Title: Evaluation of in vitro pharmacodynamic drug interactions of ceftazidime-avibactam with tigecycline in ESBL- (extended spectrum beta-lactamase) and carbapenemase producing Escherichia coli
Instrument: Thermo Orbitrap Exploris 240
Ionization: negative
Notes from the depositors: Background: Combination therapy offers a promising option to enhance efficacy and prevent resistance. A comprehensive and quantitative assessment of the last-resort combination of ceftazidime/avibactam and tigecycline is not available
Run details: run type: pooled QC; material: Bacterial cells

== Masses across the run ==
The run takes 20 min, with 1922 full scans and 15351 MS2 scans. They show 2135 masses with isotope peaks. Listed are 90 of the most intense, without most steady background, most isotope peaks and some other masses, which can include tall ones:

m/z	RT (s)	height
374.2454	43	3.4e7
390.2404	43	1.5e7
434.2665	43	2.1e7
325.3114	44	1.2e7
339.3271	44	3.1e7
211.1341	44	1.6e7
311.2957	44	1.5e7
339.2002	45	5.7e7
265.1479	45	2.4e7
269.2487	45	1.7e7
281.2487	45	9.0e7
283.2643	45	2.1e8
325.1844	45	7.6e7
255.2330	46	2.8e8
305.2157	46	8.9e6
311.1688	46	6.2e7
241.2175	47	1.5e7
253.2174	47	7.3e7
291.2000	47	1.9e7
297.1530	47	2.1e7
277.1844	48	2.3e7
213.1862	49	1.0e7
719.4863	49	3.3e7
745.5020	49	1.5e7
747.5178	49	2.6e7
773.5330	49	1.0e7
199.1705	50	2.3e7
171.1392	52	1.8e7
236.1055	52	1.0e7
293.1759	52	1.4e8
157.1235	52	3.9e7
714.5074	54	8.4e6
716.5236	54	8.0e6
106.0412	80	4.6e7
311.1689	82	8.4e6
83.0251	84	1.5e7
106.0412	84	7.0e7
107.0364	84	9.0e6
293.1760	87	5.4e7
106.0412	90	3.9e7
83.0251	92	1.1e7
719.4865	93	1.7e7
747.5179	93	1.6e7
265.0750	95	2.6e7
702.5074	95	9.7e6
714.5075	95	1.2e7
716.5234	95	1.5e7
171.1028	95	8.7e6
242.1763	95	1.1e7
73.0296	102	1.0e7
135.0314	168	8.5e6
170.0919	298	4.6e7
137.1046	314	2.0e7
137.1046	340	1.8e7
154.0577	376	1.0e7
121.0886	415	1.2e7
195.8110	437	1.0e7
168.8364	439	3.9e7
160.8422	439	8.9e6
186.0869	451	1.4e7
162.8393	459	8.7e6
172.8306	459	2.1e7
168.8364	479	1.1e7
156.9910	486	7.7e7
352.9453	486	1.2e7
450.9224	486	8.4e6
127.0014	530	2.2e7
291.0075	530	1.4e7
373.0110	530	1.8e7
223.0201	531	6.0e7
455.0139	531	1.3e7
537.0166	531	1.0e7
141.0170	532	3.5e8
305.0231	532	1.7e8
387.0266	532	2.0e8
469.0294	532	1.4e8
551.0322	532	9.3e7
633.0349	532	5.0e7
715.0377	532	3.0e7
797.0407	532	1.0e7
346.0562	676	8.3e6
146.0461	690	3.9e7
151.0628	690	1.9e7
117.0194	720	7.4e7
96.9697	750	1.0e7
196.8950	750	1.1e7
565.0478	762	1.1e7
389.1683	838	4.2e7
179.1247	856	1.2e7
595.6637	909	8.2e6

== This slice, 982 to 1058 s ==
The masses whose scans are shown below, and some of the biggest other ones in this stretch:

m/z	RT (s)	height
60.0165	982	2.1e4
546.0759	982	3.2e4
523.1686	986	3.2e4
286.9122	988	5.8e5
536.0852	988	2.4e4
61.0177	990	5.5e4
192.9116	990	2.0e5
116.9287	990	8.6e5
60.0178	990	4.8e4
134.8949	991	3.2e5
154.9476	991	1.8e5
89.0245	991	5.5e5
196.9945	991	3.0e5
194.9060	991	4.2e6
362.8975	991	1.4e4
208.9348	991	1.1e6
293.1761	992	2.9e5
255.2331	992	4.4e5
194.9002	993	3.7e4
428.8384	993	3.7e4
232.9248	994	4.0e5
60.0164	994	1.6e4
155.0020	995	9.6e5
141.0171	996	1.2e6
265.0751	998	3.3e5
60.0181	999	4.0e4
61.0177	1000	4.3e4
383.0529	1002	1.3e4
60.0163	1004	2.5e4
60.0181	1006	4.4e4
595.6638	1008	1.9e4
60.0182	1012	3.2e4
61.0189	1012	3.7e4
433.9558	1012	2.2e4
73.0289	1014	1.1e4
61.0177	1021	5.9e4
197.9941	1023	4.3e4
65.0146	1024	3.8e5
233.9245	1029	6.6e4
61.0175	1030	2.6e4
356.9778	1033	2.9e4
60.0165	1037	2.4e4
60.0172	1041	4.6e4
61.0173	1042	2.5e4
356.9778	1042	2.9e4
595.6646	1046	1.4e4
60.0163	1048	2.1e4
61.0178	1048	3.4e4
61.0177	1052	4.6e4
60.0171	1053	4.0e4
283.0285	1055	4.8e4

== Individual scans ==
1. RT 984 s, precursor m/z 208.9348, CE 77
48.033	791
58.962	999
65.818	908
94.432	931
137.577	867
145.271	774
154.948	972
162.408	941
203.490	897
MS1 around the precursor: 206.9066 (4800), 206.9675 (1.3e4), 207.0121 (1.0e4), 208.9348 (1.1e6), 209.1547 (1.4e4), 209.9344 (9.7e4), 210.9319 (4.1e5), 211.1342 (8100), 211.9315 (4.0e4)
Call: Ion formula probably C5H3Cl2N2OS-. A better scan would help confirm this. Much of the strong signal is not assigned to this ion.

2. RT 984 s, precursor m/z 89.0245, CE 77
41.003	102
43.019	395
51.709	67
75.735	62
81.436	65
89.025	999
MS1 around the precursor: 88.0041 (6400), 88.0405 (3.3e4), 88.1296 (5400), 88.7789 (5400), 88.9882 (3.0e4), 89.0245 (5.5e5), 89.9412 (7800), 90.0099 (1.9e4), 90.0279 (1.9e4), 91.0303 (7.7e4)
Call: Ion formula C3H5O3-; adduct and structure open. (p = 1.00).
Peaks:
  41.003 = C2HO- loss of CH4O2
  43.019 = C2H3O- loss of CH2O2
  89.025 = C3H5O3- (precursor)

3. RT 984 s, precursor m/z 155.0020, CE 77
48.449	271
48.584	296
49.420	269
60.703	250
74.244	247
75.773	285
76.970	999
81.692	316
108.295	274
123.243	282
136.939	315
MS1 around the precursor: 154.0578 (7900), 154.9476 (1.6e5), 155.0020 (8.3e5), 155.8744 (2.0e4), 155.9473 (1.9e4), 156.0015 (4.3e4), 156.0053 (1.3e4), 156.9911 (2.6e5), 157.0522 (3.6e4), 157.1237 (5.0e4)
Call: Ion formula probably C3H7O5S-. A better scan would help confirm this.

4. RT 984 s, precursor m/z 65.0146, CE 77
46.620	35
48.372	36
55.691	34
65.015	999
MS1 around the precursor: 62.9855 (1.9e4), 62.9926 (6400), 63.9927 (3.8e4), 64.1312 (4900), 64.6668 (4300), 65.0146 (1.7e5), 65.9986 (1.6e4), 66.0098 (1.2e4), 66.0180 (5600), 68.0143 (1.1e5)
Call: Ion formula C3HN2-; adduct and structure open. A better scan would help confirm this.

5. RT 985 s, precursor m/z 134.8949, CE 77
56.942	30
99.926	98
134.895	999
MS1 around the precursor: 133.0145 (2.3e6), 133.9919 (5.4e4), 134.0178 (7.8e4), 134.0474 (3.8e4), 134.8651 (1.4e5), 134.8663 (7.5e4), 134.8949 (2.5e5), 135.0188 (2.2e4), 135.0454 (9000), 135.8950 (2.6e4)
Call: Reads as inorganic or metal-containing ion. A better scan would help confirm this. (p = 0.78) The spectrum may be mixed.

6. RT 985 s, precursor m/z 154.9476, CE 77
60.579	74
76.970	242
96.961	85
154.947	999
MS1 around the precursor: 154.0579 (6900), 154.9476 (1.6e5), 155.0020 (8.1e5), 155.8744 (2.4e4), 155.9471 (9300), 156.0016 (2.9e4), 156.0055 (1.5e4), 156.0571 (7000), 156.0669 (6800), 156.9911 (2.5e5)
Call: Ion formula probably C2H3O4S2-. A better scan would help confirm this. (p = 0.86) The spectrum may be mixed.
Peaks:
  76.970 = CHO2S- loss of CH2O2S
  96.961 = HO4S- loss of C2H2S
  154.947 = C2H3O4S2- (precursor)

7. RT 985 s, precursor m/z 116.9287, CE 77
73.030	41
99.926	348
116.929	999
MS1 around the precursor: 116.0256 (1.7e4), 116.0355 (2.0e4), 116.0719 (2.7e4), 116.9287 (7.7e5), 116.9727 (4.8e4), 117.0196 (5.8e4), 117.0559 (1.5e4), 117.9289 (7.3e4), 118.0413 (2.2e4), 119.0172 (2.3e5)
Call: Reads as inorganic or metal-containing ion. (p = 0.65)

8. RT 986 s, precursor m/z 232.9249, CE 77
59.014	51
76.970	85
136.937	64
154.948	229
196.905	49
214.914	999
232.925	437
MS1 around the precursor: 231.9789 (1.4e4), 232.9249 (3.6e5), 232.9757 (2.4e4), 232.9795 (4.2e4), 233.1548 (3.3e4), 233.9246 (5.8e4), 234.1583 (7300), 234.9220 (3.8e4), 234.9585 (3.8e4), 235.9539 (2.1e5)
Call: Reads as inorganic or metal-containing ion. (p = 0.80)

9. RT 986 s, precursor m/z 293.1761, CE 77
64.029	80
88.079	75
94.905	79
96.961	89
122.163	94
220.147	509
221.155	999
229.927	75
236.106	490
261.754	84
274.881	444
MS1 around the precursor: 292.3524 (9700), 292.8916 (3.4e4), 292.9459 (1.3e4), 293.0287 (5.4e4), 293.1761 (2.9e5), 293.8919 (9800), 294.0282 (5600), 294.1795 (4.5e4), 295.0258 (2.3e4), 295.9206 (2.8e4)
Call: Ion formula C17H25O4-; adduct and structure open. A better scan would help confirm this. (p = 0.98).
Candidates for C17H26O4 [M-H]-, with the chance of each:
  Embelin, CCCCCCCC=CCCc1c(O)c(O)cc(O)c1O 0.37
  not listed 0.63
Peaks:
  220.147 = C14H20O2-•
  221.155 = C14H21O2- loss of C3H4O2
  236.106 = C13H16O4-•

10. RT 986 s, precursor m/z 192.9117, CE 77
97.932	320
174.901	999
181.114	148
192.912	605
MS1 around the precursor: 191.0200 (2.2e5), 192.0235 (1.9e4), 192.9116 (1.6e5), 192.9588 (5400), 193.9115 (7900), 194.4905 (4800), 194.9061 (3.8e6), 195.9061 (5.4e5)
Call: Reads as inorganic or metal-containing ion. A better scan would help confirm this. (p = 0.78)

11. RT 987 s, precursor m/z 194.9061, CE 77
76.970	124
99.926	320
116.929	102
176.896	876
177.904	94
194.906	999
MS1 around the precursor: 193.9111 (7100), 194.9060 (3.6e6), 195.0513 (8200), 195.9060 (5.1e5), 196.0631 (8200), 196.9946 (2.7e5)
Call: Reads as inorganic or metal-containing ion. (p = 0.80)

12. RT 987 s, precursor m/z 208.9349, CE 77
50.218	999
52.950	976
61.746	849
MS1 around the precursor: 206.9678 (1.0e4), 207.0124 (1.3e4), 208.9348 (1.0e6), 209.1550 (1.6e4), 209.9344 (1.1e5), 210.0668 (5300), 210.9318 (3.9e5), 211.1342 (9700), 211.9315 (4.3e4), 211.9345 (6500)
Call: Ion formula probably C5H3Cl2N2OS-. A better scan would help confirm this. Much of the strong signal is not assigned to this ion.

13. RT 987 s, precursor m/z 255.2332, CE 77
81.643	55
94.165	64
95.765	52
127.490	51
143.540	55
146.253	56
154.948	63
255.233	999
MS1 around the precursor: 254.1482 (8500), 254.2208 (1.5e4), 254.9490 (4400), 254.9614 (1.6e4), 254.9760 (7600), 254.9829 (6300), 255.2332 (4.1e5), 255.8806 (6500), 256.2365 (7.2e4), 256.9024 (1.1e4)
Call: Ion formula C16H31O2-; adduct and structure open. A better scan would help confirm this.

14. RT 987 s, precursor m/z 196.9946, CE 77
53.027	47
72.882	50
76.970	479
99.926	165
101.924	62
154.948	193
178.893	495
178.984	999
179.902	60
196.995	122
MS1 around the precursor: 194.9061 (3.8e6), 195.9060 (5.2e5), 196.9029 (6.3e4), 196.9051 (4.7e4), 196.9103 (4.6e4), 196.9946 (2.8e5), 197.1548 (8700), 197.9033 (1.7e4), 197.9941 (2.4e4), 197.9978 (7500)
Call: Reads as inorganic or metal-containing ion. (p = 0.80)

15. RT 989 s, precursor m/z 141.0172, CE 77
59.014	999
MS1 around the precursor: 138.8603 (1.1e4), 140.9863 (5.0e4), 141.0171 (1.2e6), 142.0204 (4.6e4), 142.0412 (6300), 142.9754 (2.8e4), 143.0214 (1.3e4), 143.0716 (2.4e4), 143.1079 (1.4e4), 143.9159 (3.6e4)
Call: Ion formula probably C4H6NaO4-. Another ion of the same compound would help confirm this. (p = 0.81).
Peaks:
  59.014 = C2H3O2- loss of C2H3NaO2

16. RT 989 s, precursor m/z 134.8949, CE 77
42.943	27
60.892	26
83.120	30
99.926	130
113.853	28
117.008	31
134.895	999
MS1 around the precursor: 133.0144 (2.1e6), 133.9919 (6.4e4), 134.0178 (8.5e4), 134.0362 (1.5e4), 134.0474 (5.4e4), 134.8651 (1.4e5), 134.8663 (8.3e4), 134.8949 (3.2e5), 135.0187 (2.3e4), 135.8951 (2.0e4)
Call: Reads as inorganic or metal-containing ion. (p = 0.65)

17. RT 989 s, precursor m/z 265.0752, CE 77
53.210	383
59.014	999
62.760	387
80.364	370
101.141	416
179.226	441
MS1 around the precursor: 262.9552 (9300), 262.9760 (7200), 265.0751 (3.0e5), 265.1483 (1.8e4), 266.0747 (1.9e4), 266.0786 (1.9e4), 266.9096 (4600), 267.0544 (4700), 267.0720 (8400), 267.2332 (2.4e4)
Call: Ion formula C10H17O6S-; adduct and structure open. A better scan would help confirm this. Much of the strong signal is not assigned to this ion.

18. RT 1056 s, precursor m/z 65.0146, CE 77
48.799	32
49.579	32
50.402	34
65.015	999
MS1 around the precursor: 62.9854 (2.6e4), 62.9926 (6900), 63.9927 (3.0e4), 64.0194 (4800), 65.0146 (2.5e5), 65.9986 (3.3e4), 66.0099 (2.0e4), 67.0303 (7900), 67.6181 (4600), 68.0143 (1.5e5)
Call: Ion formula probably C3HN2-. A better scan would help confirm this.

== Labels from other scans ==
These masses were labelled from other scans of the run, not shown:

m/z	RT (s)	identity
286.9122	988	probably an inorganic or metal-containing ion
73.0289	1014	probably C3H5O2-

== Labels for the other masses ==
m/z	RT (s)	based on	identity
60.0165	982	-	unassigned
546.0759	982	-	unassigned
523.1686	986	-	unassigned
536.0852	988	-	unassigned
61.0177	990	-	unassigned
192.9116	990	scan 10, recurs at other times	probably an inorganic or metal-containing ion (perhaps background, or a peak's tail)
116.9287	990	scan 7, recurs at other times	probably an inorganic or metal-containing ion (perhaps background, or a peak's tail)
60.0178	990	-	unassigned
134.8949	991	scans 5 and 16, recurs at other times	probably an inorganic or metal-containing ion (perhaps background, or a peak's tail)
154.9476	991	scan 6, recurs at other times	tentatively C2H3O4S2- (the spectrum may be mixed) (perhaps background, or a peak's tail)
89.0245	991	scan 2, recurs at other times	C3H5O3- (perhaps background, or a peak's tail)
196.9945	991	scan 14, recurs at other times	probably an inorganic or metal-containing ion (perhaps background, or a peak's tail)
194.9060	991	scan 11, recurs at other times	probably an inorganic or metal-containing ion (perhaps background, or a peak's tail)
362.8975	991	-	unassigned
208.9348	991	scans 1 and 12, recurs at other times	tentatively C5H3Cl2N2OS- (the spectrum may be mixed) (perhaps background, or a peak's tail)
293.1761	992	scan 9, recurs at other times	probably C17H25O4- (perhaps background, or a peak's tail)
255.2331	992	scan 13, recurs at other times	probably C16H31O2- (perhaps background, or a peak's tail)
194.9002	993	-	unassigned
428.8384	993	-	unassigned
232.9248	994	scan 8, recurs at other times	probably an inorganic or metal-containing ion (perhaps background, or a peak's tail)
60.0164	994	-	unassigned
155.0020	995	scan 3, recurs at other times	tentatively C3H7O5S- (perhaps background, or a peak's tail)
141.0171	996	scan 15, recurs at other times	tentatively C4H6NaO4- (perhaps background, or a peak's tail)
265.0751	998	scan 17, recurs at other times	probably C10H17O6S- (the spectrum may be mixed) (perhaps background, or a peak's tail)
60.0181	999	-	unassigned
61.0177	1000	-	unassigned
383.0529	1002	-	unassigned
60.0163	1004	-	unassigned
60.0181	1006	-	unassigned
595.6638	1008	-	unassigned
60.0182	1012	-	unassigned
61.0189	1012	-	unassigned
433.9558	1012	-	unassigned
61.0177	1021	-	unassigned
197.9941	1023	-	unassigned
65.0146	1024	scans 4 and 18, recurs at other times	probably C3HN2- (perhaps background, or a peak's tail)
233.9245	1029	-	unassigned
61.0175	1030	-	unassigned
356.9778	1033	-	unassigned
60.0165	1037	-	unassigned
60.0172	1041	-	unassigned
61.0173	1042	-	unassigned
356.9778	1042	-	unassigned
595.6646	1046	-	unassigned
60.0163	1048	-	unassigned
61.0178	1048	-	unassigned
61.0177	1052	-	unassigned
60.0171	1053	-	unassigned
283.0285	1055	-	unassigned